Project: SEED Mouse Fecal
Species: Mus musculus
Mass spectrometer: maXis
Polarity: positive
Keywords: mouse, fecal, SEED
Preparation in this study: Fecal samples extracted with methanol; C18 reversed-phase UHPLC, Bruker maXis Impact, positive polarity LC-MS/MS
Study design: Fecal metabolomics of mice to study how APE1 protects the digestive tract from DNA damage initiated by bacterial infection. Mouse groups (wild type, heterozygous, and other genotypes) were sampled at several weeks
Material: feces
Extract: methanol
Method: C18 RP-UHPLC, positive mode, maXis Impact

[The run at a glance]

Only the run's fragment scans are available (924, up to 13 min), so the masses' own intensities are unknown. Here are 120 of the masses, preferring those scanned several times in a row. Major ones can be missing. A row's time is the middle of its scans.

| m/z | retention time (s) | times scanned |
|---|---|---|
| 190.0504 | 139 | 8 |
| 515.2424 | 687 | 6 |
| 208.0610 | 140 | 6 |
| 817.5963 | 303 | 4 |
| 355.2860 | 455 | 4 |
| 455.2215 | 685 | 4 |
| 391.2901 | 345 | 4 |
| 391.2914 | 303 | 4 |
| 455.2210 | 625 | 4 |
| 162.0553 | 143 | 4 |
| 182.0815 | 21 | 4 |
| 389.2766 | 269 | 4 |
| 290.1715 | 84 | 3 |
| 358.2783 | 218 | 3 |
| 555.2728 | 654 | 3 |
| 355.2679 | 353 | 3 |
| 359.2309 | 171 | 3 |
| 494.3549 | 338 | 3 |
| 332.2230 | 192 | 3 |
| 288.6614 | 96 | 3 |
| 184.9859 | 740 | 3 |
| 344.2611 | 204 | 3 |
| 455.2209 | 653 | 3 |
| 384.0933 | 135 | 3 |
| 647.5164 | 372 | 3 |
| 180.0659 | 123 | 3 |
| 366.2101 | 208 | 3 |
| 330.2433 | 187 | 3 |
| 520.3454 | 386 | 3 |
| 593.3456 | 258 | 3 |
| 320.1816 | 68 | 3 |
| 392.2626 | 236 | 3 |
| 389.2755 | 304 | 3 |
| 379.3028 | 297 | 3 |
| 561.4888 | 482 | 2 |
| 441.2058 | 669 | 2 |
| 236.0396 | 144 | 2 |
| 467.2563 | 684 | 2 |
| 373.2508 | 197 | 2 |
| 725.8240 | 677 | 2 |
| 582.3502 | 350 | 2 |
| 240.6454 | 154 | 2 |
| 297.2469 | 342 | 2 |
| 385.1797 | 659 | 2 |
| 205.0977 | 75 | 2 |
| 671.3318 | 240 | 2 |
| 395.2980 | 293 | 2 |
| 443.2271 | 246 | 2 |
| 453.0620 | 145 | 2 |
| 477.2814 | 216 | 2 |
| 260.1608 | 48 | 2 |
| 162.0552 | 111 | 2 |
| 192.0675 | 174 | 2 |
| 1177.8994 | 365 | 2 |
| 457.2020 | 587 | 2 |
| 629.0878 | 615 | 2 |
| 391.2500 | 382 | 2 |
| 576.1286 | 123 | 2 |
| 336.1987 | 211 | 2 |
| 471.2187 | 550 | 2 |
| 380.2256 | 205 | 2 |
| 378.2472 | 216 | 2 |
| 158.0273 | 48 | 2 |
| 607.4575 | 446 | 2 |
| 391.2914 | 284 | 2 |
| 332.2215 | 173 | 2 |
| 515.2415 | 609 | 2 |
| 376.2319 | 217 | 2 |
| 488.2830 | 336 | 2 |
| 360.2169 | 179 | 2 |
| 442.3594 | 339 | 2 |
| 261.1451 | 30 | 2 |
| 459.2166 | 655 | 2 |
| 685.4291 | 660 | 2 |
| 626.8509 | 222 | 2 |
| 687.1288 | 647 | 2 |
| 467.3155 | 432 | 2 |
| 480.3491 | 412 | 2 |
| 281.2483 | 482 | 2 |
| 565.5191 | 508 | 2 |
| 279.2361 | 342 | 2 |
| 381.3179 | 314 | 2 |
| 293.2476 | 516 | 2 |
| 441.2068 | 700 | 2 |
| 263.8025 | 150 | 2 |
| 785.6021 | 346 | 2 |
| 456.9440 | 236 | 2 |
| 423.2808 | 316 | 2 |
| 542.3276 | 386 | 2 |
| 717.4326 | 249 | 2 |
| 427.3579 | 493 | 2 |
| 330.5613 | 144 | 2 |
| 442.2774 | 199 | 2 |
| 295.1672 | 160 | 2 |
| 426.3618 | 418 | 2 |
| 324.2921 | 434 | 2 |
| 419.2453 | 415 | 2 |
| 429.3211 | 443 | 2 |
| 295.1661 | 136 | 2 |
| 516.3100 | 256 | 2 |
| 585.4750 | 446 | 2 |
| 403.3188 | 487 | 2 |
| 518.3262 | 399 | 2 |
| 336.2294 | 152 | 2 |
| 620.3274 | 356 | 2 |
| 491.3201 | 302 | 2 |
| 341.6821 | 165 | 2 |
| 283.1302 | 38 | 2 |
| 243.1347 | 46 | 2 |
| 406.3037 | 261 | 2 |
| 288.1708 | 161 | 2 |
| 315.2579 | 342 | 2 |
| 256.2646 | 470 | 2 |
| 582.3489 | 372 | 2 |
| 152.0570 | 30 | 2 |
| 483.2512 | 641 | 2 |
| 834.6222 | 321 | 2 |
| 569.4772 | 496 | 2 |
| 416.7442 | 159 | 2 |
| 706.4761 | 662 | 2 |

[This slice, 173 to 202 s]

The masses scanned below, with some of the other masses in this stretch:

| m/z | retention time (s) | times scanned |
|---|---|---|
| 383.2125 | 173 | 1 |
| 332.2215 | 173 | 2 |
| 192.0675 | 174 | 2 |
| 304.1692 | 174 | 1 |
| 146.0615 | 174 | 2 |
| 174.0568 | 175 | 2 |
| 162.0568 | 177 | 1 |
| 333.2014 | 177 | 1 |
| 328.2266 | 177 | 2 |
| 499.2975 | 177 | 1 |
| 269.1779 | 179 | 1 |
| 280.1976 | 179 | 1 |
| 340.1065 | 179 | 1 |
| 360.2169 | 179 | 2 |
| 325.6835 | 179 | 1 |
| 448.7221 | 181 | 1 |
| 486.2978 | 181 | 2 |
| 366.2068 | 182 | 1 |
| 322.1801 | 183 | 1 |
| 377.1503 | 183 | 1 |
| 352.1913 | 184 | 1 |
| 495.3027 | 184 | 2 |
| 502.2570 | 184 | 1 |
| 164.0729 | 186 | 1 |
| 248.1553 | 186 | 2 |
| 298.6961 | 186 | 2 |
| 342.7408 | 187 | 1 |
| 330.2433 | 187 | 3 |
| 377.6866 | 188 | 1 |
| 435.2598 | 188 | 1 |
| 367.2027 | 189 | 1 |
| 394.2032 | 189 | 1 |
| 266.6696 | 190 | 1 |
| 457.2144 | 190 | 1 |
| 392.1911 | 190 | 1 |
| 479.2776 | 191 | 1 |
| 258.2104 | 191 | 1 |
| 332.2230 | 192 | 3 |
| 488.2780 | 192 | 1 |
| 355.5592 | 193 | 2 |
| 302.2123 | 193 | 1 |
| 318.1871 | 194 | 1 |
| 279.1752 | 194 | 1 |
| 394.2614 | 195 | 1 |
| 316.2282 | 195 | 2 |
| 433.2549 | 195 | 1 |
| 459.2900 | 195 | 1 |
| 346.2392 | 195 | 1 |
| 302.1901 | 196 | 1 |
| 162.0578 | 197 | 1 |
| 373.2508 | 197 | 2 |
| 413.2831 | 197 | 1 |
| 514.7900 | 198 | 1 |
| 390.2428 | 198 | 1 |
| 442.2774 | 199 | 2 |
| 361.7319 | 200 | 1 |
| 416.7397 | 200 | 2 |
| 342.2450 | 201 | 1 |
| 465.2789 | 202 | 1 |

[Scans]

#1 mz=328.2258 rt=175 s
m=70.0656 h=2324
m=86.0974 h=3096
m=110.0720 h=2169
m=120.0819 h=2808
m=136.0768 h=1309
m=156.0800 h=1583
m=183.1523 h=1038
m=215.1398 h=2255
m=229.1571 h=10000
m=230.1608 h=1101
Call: C16H30N3O4+; most likely C16H29N3O4 as [M+H]+. No structure assigned. This scan alone may not settle the call.
Candidates for C16H29N3O4 [M+H]+, with the chance of each: Leu-Pro-Val, CC(C)CC(N)C(=O)N1CCCC1C(=O)NC(C(=O)O)C(C)C: 25%; Ile-Pro-Val, CCC(C)C(N)C(=O)N1CCCC1C(=O)NC(C(=O)O)C(C)C: 20%; other: 55%
Peak formulas, by exact mass: 70.0656 = C4H8N+; 86.0974 = C5H12N+; 110.0720 = C5H8N3+; 136.0768 = C8H10NO+; 156.0800 = C11H10N+; 215.1398 = C10H19N2O3+; 229.1571 = C11H21N2O3+

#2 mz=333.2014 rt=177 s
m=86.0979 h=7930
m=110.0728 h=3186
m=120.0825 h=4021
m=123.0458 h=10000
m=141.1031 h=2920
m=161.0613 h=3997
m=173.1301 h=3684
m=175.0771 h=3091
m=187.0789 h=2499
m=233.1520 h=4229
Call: Fragments with one fitting formula: 86.0979 C5H12N+. Possible markers: 86.0979 (leucine or isoleucine immonium).

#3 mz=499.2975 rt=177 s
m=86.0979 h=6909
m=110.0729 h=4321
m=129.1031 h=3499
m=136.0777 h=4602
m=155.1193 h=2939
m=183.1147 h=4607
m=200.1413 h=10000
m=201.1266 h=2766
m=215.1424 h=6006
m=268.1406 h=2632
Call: Fragments with one fitting formula: 86.0979 C5H12N+. Possible markers: 86.0979 (leucine or isoleucine immonium).

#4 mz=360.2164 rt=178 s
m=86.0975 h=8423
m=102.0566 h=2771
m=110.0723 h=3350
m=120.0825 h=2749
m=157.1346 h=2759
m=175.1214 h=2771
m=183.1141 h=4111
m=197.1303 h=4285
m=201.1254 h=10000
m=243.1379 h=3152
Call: C16H30N3O6+; most likely C16H29N3O6 as [M+H]+. No structure assigned. This scan alone may not settle the call.
Candidates for C16H29N3O6 [M+H]+, with the chance of each: Val-Glu-Leu, CC(C)CC(NC(=O)C(CCC(=O)O)NC(=O)C(N)C(C)C)C(=O)O: 11%; Val-Glu-Ile, CCC(C)C(NC(=O)C(CCC(=O)O)NC(=O)C(N)C(C)C)C(=O)O: 4%; Glu-Val-Leu, CC(C)CC(NC(=O)C(NC(=O)C(N)CCC(=O)O)C(C)C)C(=O)O: 4%; other: 81%
Peak formulas, by exact mass: 86.0975 = C5H12N+; 102.0566 = C4H8NO2+; 110.0723 = C5H8N3+; 157.1346 = C8H17N2O+; 183.1141 = C9H15N2O2+; 197.1303 = C10H17N2O2+; 201.1254 = C9H17N2O3+

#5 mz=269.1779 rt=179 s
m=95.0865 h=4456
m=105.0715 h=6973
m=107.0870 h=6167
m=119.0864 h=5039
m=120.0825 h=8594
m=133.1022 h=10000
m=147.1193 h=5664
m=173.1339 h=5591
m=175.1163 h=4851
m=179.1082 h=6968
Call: Fragments with one fitting formula: 107.0870 C8H11+, 95.0865 C7H11+.

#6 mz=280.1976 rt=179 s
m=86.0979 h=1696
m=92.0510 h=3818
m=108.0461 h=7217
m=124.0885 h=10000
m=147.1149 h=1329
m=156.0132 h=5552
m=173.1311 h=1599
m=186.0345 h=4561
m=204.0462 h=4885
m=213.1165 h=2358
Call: Fragments with one fitting formula: 86.0979 C5H12N+. Possible markers: 86.0979 (leucine or isoleucine immonium).

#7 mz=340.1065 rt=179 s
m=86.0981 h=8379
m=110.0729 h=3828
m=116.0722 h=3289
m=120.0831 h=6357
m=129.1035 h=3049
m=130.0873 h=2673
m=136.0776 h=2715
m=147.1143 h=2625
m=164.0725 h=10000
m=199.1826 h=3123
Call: C15H18NO8+; most likely C15H17NO8 as [M+H]+. No structure assigned. This scan alone may not settle the call.
Peak formulas, by exact mass: 86.0981 = C5H12N+; 116.0722 = C5H10NO2+; 130.0873 = C6H12NO2+; 136.0776 = C8H10NO+; 164.0725 = C9H10NO2+

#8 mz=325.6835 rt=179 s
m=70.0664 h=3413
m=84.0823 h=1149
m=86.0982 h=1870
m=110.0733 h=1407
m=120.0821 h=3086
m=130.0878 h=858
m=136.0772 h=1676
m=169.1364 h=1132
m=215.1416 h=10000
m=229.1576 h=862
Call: Fragments with one fitting formula: 86.0982 C5H12N+, 84.0823 C5H10N+, 70.0664 C4H8N+. Possible markers: 86.0982 (leucine or isoleucine immonium), 70.0664 (proline immonium).

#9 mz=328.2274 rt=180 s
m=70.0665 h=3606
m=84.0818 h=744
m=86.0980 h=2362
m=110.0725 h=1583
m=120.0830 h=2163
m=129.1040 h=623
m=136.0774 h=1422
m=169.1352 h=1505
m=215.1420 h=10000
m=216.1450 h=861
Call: C16H30N3O4+; most likely C16H29N3O4 as [M+H]+. No structure assigned.
Candidates for C16H29N3O4 [M+H]+, with the chance of each: Leu-Pro-Val, CC(C)CC(N)C(=O)N1CCCC1C(=O)NC(C(=O)O)C(C)C: 27%; Ile-Pro-Val, CCC(C)C(N)C(=O)N1CCCC1C(=O)NC(C(=O)O)C(C)C: 23%; other: 50%
Peak formulas, by exact mass: 70.0665 = C4H8N+; 84.0818 = C5H10N+; 86.0980 = C5H12N+; 110.0725 = C5H8N3+; 129.1040 = C6H13N2O+; 136.0774 = C8H10NO+; 169.1352 = C9H17N2O+

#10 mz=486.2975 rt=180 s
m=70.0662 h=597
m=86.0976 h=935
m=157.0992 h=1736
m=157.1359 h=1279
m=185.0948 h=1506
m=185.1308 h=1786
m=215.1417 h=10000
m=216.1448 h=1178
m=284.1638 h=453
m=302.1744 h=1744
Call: C22H40N5O7+; most likely C22H39N5O7 as [M+H]+. No structure assigned. This scan alone may not settle the call.
Peak formulas, by exact mass: 70.0662 = C4H8N+; 86.0976 = C5H12N+; 157.0992 = C7H13N2O2+; 157.1359 = C8H17N2O+; 185.0948 = C8H13N2O3+; 185.1308 = C9H17N2O2+; 284.1638 = C13H22N3O4+; 302.1744 = C13H24N3O5+

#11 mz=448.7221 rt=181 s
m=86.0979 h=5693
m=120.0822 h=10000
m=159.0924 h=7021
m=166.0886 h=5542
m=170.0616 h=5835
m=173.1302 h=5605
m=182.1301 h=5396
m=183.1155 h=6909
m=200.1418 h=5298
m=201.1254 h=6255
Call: Fragments with one fitting formula: 86.0979 C5H12N+. Possible markers: 86.0979 (leucine or isoleucine immonium).

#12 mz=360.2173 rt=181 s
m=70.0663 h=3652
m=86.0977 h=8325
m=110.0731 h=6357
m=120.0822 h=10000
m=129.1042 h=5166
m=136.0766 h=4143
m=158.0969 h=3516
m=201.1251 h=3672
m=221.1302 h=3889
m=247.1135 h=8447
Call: C16H30N3O6+; most likely C16H29N3O6 as [M+H]+. No structure assigned. This scan alone may not settle the call.
Candidates for C16H29N3O6 [M+H]+, with the chance of each: Val-Glu-Leu, CC(C)CC(NC(=O)C(CCC(=O)O)NC(=O)C(N)C(C)C)C(=O)O: 11%; Val-Glu-Ile, CCC(C)C(NC(=O)C(CCC(=O)O)NC(=O)C(N)C(C)C)C(=O)O: 4%; Glu-Val-Leu, CC(C)CC(NC(=O)C(NC(=O)C(N)CCC(=O)O)C(C)C)C(=O)O: 4%; other: 81%
Peak formulas, by exact mass: 70.0663 = C4H8N+; 86.0977 = C5H12N+; 129.1042 = C6H13N2O+; 136.0766 = C8H10NO+; 158.0969 = C11H12N+; 201.1251 = C9H17N2O3+

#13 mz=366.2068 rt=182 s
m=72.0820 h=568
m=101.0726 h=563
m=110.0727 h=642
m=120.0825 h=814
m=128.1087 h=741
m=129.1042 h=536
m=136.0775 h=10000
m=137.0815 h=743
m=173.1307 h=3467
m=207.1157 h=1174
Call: C18H28N3O5+; most likely C18H27N3O5 as [M+H]+. No structure assigned.
Candidates for C18H27N3O5 [M+H]+, with the chance of each: Ala-Tyr-Leu, CC(C)CC(NC(=O)C(Cc1ccc(O)cc1)NC(=O)C(C)N)C(=O)O: 5%; Ala-Tyr-Ile, CCC(C)C(NC(=O)C(Cc1ccc(O)cc1)NC(=O)C(C)N)C(=O)O: 4%; Tyr-Ala-Leu, CC(C)CC(NC(=O)C(C)NC(=O)C(N)Cc1ccc(O)cc1)C(=O)O: 4%; other: 87%
Peak formulas, by exact mass: 72.0820 = C4H10N+; 101.0726 = C4H9N2O+; 110.0727 = C5H8N3+; 128.1087 = C7H14NO+; 129.1042 = C6H13N2O+; 136.0775 = C8H10NO+; 173.1307 = C8H17N2O2+

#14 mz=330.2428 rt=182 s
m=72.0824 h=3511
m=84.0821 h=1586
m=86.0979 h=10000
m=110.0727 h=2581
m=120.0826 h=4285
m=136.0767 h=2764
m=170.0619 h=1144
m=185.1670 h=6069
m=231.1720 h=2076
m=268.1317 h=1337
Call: C16H32N3O4+; most likely C16H31N3O4 as [M+H]+. No structure assigned.
Candidates for C16H31N3O4 [M+H]+, with the chance of each: Leu-Val-Val, CC(C)CC(N)C(=O)NC(C(=O)NC(C(=O)O)C(C)C)C(C)C: 11%; Ile-Val-Val, CCC(C)C(N)C(=O)NC(C(=O)NC(C(=O)O)C(C)C)C(C)C: 5%; Val-Ile-Val, CCC(C)C(NC(=O)C(N)C(C)C)C(=O)NC(C(=O)O)C(C)C: 5%; Val-Leu-Val, CC(C)CC(NC(=O)C(N)C(C)C)C(=O)NC(C(=O)O)C(C)C: 3%; other: 76%
Peak formulas, by exact mass: 72.0824 = C4H10N+; 84.0821 = C5H10N+; 86.0979 = C5H12N+; 110.0727 = C5H8N3+; 136.0767 = C8H10NO+; 170.0619 = C11H8NO+; 185.1670 = C10H21N2O+; 231.1720 = C11H23N2O3+

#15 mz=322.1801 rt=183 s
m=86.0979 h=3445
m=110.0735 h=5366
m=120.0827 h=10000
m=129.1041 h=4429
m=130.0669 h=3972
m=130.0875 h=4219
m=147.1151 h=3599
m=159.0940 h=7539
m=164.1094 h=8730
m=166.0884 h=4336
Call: [M+H]+ of C16H23N3O4; a weak lead is Val-Gly-Phe, CC(C)C(N)C(=O)NCC(=O)NC(Cc1ccccc1)C(=O)O or something close to it. This scan alone may not settle the call.
Peak formulas, by exact mass: 86.0979 = C5H12N+; 129.1041 = C6H13N2O+; 130.0669 = C9H8N+; 130.0875 = C6H12NO2+; 147.1151 = C6H15N2O2+; 159.0940 = C10H11N2+; 164.1094 = C10H14NO+; 166.0884 = C9H12NO2+

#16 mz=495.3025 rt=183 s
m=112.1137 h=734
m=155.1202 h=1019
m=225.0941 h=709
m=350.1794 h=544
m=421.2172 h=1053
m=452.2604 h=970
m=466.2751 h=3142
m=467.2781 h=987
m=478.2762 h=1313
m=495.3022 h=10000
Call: C28H39N4O4+; most likely C28H38N4O4 as [M+H]+. No structure assigned. This scan alone may not settle the call.
Candidates for C28H38N4O4 [M+H]+, with the chance of each: O=C1CC2NCCCNCCCCN(CCCN1)C(=O)CCc1ccc(O)c(c1)Oc1ccc2cc1 (in silico): 12%; other: 88%
Peak formulas, by exact mass: 112.1137 = C7H14N+; 155.1202 = C8H15N2O+; 225.0941 = C15H13O2+; 421.2172 = C25H29N2O4+; 452.2604 = C26H34N3O4+; 466.2751 = C27H36N3O4+; 478.2762 = C28H36N3O4+; 495.3022 = C28H39N4O4+ precursor

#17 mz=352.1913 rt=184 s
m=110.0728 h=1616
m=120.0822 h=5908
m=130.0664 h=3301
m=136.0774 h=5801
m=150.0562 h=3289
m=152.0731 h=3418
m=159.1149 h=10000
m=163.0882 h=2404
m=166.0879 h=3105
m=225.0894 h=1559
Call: [M+H]+ of C17H25N3O5; a weak lead is Ser-Val-Phe, CC(C)C(NC(=O)C(N)CO)C(=O)NC(Cc1ccccc1)C(=O)O or something close to it. This scan alone may not settle the call.
Peak formulas, by exact mass: 110.0728 = C5H8N3+; 130.0664 = C9H8N+; 136.0774 = C8H10NO+; 150.0562 = C8H8NO2+; 152.0731 = C8H10NO2+; 159.1149 = C7H15N2O2+; 163.0882 = C9H11N2O+; 166.0879 = C9H12NO2+; 225.0894 = C10H13N2O4+

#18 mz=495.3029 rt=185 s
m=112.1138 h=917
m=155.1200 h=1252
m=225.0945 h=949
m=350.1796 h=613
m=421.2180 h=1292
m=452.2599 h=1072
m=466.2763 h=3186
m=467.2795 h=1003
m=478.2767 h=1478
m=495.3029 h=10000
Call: C28H39N4O4+; most likely C28H38N4O4 as [M+H]+. No structure assigned.
Candidates for C28H38N4O4 [M+H]+, with the chance of each: O=C1CC2NCCCNCCCCN(CCCN1)C(=O)CCc1ccc(O)c(c1)Oc1ccc2cc1 (in silico): 17%; other: 83%
Peak formulas, by exact mass: 112.1138 = C7H14N+; 155.1200 = C8H15N2O+; 225.0945 = C15H13O2+; 421.2180 = C25H29N2O4+; 452.2599 = C26H34N3O4+; 466.2763 = C27H36N3O4+; 478.2767 = C28H36N3O4+; 495.3029 = C28H39N4O4+ precursor

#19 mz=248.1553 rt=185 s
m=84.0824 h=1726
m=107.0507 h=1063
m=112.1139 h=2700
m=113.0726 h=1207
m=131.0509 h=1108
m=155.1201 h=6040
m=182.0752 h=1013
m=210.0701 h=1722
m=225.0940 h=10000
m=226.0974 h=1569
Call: Fragments with one fitting formula: 113.0726 C5H9N2O+, 112.1139 C7H14N+, 84.0824 C5H10N+. Possible markers: 84.0824 (lysine or pipecolate immonium).

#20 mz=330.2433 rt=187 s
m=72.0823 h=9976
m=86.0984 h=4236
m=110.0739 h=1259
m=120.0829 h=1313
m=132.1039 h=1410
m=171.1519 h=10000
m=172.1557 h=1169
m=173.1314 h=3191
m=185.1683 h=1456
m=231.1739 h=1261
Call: C16H32N3O4+; most likely C16H31N3O4 as [M+H]+. No structure assigned.
Candidates for C16H31N3O4 [M+H]+, with the chance of each: Val-Val-Leu, CC(C)CC(NC(=O)C(NC(=O)C(N)C(C)C)C(C)C)C(=O)O: 29%; Val-Val-Ile, CCC(C)C(NC(=O)C(NC(=O)C(N)C(C)C)C(C)C)C(=O)O: 18%; other: 53%
Peak formulas, by exact mass: 72.0823 = C4H10N+; 86.0984 = C5H12N+; 132.1039 = C6H14NO2+; 171.1519 = C9H19N2O+; 173.1314 = C13H17+

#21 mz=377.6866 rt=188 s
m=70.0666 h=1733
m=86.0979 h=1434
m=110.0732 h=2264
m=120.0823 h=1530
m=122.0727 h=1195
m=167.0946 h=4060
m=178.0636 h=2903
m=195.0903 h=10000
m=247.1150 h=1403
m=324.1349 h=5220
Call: Fragments with one fitting formula: 86.0979 C5H12N+, 70.0666 C4H8N+. Possible markers: 70.0666 (proline immonium).

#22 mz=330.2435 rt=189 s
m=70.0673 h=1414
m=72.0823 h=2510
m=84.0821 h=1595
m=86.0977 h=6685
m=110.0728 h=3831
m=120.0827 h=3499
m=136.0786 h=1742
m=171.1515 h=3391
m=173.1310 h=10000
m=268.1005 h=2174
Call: C16H32N3O4+; most likely C16H31N3O4 as [M+H]+. No structure assigned. This scan alone may not settle the call.
Peak formulas, by exact mass: 70.0673 = C4H8N+; 72.0823 = C4H10N+; 84.0821 = C5H10N+; 86.0977 = C5H12N+; 110.0728 = C5H8N3+; 171.1515 = C9H19N2O+; 173.1310 = C8H17N2O2+

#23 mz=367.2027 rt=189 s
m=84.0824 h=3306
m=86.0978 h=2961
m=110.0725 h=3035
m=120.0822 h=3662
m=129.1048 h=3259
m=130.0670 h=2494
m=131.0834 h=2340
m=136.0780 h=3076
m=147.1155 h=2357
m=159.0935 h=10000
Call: Fragments with one fitting formula: 129.1048 C6H13N2O+, 86.0978 C5H12N+, 84.0824 C5H10N+. Possible markers: 86.0978 (leucine or isoleucine immonium), 84.0824 (lysine or pipecolate immonium).

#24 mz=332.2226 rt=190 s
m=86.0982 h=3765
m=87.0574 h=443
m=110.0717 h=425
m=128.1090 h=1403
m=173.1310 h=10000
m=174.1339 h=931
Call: C15H30N3O5+; most likely C15H29N3O5 as [M+H]+. No structure assigned.
Candidates for C15H29N3O5 [M+H]+, with the chance of each: Ser-Ile-Ile, CCC(C)C(NC(=O)C(NC(=O)C(N)CO)C(C)CC)C(=O)O: 16%; Ser-Ile-Leu, CCC(C)C(NC(=O)C(N)CO)C(=O)NC(CC(C)C)C(=O)O: 10%; Ser-Leu-Leu, CC(C)CC(NC(=O)C(CC(C)C)NC(=O)C(N)CO)C(=O)O: 4%; Ser-Leu-Ile, CCC(C)C(NC(=O)C(CC(C)C)NC(=O)C(N)CO)C(=O)O: 4%; other: 66%
Peak formulas, by exact mass: 86.0982 = C5H12N+; 87.0574 = C3H7N2O+; 110.0717 = C5H8N3+; 128.1090 = C7H14NO+; 173.1310 = C8H17N2O2+

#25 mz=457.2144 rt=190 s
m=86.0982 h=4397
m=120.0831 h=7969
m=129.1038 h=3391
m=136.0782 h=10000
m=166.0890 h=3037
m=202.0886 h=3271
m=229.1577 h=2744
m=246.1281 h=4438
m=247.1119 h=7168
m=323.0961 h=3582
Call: [M+H]+ of C23H28N4O6; a weak lead is Gln-Tyr-Phe, NC(=O)CCC(N)C(=O)NC(Cc1ccc(O)cc1)C(=O)NC(Cc1ccccc1)C(=O)O or something close to it. This scan alone may not settle the call.
Peak formulas, by exact mass: 86.0982 = C5H12N+; 129.1038 = C6H13N2O+; 136.0782 = C8H10NO+; 166.0890 = C9H12NO2+; 202.0886 = C12H12NO2+; 246.1281 = C18H16N+; 247.1119 = C18H15O+

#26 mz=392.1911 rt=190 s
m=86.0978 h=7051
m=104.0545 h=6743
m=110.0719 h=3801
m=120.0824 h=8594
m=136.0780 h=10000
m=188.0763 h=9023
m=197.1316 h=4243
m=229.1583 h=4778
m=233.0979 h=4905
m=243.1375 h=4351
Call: C16H30N3O6S+; most likely C16H29N3O6S as [M+H]+. No structure assigned.
Peak formulas, by exact mass: 86.0978 = C5H12N+; 104.0545 = C4H10NS+; 110.0719 = C5H8N3+; 188.0763 = C8H14NO2S+

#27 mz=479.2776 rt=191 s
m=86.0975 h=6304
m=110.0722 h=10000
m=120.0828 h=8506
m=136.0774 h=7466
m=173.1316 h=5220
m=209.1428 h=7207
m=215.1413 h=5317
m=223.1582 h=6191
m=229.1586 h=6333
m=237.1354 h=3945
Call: Formula candidates: C25H39N2O7+ 0.10. Fragments with one fitting formula: 86.0975 C5H12N+. Possible markers: 86.0975 (leucine or isoleucine immonium).

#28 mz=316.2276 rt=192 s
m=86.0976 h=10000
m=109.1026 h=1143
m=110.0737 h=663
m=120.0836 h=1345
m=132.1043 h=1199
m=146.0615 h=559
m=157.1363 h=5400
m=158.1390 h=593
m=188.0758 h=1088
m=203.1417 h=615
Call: C15H30N3O4+; most likely C15H29N3O4 as [M+H]+. No structure assigned.
Peak formulas, by exact mass: 86.0976 = C5H12N+; 109.1026 = C8H13+; 132.1043 = C6H14NO2+; 146.0615 = C9H8NO+

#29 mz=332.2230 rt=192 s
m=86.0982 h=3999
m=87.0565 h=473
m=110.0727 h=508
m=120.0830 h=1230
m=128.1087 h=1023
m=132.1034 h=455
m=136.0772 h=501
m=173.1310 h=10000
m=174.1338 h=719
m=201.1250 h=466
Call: C15H30N3O5+; most likely C15H29N3O5 as [M+H]+. No structure assigned.
Candidates for C15H29N3O5 [M+H]+, with the chance of each: Ser-Ile-Ile, CCC(C)C(NC(=O)C(NC(=O)C(N)CO)C(C)CC)C(=O)O: 16%; Ser-Ile-Leu, CCC(C)C(NC(=O)C(N)CO)C(=O)NC(CC(C)C)C(=O)O: 10%; Ser-Leu-Leu, CC(C)CC(NC(=O)C(CC(C)C)NC(=O)C(N)CO)C(=O)O: 4%; Ser-Leu-Ile, CCC(C)C(NC(=O)C(CC(C)C)NC(=O)C(N)CO)C(=O)O: 4%; other: 66%
Peak formulas, by exact mass: 86.0982 = C5H12N+; 87.0565 = C3H7N2O+; 110.0727 = C5H8N3+; 128.1087 = C7H14NO+; 132.1034 = C6H14NO2+; 136.0772 = C8H10NO+; 173.1310 = C8H17N2O2+; 201.1250 = C9H17N2O3+

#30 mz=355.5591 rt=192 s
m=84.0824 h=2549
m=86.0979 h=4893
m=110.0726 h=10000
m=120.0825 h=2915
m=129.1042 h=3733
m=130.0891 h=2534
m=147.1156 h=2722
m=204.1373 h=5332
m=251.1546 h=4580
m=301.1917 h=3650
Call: Fragments with one fitting formula: 86.0979 C5H12N+, 84.0824 C5H10N+. Possible markers: 86.0979 (leucine or isoleucine immonium), 84.0824 (lysine or pipecolate immonium).

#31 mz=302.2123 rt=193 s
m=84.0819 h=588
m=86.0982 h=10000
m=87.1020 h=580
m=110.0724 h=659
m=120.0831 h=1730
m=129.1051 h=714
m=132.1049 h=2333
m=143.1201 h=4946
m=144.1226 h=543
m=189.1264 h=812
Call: Ion formula probably C14H28N3O4+.
Peak formulas, by exact mass: 84.0819 = C5H10N+; 86.0982 = C5H12N+; 110.0724 = C5H8N3+; 143.1201 = C7H15N2O+

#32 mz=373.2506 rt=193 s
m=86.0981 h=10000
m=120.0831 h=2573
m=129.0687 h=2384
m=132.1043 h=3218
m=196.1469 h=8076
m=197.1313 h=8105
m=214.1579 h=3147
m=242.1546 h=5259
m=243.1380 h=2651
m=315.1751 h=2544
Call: C17H33N4O5+; most likely C17H32N4O5 as [M+H]+. No structure assigned. This scan alone may not settle the call.
Peak formulas, by exact mass: 86.0981 = C5H12N+; 129.0687 = C10H9+; 132.1043 = C6H14NO2+; 242.1546 = C16H20NO+

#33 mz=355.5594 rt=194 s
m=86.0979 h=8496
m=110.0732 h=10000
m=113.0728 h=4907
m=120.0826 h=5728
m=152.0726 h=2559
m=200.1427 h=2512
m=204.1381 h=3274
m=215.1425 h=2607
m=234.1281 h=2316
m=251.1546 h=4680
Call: Fragments with one fitting formula: 113.0728 C5H9N2O+, 86.0979 C5H12N+. Possible markers: 86.0979 (leucine or isoleucine immonium).

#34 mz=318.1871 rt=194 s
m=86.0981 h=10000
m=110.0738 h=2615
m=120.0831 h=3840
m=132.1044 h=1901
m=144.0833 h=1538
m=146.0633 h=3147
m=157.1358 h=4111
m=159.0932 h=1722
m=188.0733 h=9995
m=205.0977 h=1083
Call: Fragments with one fitting formula: 132.1044 C6H14NO2+, 86.0981 C5H12N+. Possible markers: 86.0981 (leucine or isoleucine immonium).

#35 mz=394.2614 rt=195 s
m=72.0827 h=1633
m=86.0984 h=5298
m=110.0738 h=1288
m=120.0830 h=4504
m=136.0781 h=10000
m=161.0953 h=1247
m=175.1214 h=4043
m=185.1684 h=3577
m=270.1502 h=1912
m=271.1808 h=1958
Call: Fragments with one fitting formula: 86.0984 C5H12N+, 72.0827 C4H10N+. Possible markers: 86.0984 (leucine or isoleucine immonium).

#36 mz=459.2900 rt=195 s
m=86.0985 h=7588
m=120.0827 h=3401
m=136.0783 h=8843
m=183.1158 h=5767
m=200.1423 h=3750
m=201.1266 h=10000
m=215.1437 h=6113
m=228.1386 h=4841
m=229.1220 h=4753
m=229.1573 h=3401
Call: Formula candidates: C23H43N2O5S+ 0.20. Fragments with one fitting formula: 86.0985 C5H12N+. Possible markers: 86.0985 (leucine or isoleucine immonium).

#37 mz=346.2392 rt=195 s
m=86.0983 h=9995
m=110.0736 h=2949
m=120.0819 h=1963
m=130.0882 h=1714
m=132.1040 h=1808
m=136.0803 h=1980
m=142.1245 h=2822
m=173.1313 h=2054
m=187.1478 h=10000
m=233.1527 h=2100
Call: C16H32N3O5+; most likely C16H31N3O5 as [M+H]+. No structure assigned.
Peak formulas, by exact mass: 86.0983 = C5H12N+; 130.0882 = C6H12NO2+; 132.1040 = C6H14NO2+; 142.1245 = C8H16NO+; 187.1478 = C14H19+

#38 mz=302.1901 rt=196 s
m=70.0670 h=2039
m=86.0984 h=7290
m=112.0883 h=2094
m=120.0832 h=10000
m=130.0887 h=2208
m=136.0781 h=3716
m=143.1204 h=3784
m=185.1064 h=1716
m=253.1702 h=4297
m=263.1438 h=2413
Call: Formula candidates: C15H29NO3P+ 0.36. Fragments with one fitting formula: 143.1204 C7H15N2O+, 130.0887 C6H12NO2+, 86.0984 C5H12N+, 70.0670 C4H8N+. Possible markers: 86.0984 (leucine or isoleucine immonium), 70.0670 (proline immonium).

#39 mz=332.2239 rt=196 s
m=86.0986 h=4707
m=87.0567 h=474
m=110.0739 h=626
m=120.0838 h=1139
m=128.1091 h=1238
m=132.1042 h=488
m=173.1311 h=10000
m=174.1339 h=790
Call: C15H30N3O5+; most likely C15H29N3O5 as [M+H]+. No structure assigned.
Candidates for C15H29N3O5 [M+H]+, with the chance of each: Ser-Ile-Ile, CCC(C)C(NC(=O)C(NC(=O)C(N)CO)C(C)CC)C(=O)O: 16%; Ser-Ile-Leu, CCC(C)C(NC(=O)C(N)CO)C(=O)NC(CC(C)C)C(=O)O: 10%; Ser-Leu-Leu, CC(C)CC(NC(=O)C(CC(C)C)NC(=O)C(N)CO)C(=O)O: 4%; Ser-Leu-Ile, CCC(C)C(NC(=O)C(CC(C)C)NC(=O)C(N)CO)C(=O)O: 4%; other: 66%
Peak formulas, by exact mass: 86.0986 = C5H12N+; 87.0567 = C3H7N2O+; 128.1091 = C7H14NO+; 132.1042 = C6H14NO2+; 173.1311 = C8H17N2O2+

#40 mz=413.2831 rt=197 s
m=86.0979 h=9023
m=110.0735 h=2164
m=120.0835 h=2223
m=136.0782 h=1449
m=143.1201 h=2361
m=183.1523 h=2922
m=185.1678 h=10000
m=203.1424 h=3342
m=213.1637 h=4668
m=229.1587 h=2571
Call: C20H37N4O5+; most likely C20H36N4O5 as [M+H]+. No structure assigned. This scan alone may not settle the call.
Peak formulas, by exact mass: 86.0979 = C5H12N+; 136.0782 = C8H10NO+; 143.1201 = C7H15N2O+; 185.1678 = C10H21N2O+; 213.1637 = C16H21+

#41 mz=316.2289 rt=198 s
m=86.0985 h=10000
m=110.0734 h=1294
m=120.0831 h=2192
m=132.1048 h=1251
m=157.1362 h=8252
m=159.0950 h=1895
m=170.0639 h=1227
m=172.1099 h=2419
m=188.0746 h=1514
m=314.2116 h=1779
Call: Ion formula probably C15H30N3O4+.
Peak formulas, by exact mass: 86.0985 = C5H12N+; 172.1099 = C7H14N3O2+

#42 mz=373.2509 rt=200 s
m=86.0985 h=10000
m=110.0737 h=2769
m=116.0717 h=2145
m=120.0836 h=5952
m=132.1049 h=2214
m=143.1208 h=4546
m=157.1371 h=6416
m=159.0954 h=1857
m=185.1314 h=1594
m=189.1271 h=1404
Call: Ion formula probably C17H33N4O5+. This scan alone may not settle the call. Much of the strong signal is not assigned to this ion.

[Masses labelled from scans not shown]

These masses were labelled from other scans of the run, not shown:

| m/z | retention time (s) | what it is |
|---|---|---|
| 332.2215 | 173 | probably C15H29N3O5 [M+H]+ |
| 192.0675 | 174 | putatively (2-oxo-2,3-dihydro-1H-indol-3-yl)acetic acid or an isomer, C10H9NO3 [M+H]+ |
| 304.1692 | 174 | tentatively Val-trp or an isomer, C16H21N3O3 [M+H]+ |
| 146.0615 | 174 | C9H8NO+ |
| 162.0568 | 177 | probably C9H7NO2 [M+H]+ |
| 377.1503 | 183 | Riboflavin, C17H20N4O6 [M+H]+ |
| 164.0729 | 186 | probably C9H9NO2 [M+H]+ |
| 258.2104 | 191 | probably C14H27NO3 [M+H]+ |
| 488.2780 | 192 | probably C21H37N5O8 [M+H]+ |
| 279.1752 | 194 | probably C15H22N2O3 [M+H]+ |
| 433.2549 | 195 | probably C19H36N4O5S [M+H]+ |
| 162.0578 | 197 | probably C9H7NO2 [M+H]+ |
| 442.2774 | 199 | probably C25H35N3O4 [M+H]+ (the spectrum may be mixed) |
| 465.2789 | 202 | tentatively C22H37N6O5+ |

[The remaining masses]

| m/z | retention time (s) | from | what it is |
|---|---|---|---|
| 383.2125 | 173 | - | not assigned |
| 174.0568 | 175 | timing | probably [M+H-H2O]+ of the molecule that gives 192.0675 (putatively (2-oxo-2,3-dihydro-1H-indol-3-yl)acetic acid or an isomer) |
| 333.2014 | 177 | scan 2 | not assigned |
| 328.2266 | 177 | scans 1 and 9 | probably C16H29N3O4 [M+H]+ |
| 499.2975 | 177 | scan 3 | not assigned |
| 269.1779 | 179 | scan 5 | not assigned |
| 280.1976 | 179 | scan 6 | not assigned |
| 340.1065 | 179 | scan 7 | probably C15H17NO8 [M+H]+ |
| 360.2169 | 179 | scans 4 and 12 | probably C16H29N3O6 [M+H]+ |
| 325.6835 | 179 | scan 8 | not assigned |
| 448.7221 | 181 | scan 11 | not assigned |
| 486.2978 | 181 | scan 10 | probably C22H39N5O7 [M+H]+ |
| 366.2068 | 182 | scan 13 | probably C18H27N3O5 [M+H]+ |
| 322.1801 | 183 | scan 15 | tentatively Val-Gly-Phe or an isomer, C16H23N3O4 [M+H]+ |
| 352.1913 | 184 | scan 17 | tentatively Ser-Val-Phe or an isomer, C17H25N3O5 [M+H]+ |
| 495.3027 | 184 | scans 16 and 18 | probably C28H38N4O4 [M+H]+ |
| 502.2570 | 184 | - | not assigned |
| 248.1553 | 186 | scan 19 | not assigned |
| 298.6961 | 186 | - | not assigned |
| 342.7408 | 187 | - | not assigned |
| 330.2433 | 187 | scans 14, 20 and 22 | probably C16H31N3O4 [M+H]+ |
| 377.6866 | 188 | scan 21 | not assigned |
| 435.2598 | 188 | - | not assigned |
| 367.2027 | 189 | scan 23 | not assigned |
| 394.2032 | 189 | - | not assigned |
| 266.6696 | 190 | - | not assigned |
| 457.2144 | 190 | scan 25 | tentatively Gln-Tyr-Phe or an isomer, C23H28N4O6 [M+H]+ |
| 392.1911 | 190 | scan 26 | probably C16H29N3O6S [M+H]+ |
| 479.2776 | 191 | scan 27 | not assigned |
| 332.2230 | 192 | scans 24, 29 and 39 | probably C15H29N3O5 [M+H]+ |
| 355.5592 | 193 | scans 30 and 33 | not assigned |
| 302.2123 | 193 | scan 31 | tentatively C14H28N3O4+ |
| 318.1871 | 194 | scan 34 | not assigned |
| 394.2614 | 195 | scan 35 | not assigned |
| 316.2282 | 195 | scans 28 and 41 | probably C15H29N3O4 [M+H]+ |
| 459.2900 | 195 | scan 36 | not assigned |
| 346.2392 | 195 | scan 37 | probably C16H31N3O5 [M+H]+ |
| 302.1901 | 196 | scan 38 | not assigned |
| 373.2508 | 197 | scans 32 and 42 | probably C17H32N4O5 [M+H]+ |
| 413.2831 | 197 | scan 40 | probably C20H36N4O5 [M+H]+ |
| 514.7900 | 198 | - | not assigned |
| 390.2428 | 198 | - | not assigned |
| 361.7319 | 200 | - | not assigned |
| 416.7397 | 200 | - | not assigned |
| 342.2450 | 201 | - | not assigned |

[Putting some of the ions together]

- At 174 s, 2 masses probably come from one molecule, putatively (2-oxo-2,3-dihydro-1H-indol-3-yl)acetic acid or an isomer (C10H9NO3): 192.0675 [M+H]+ and 174.0568 [M+H-H2O]+.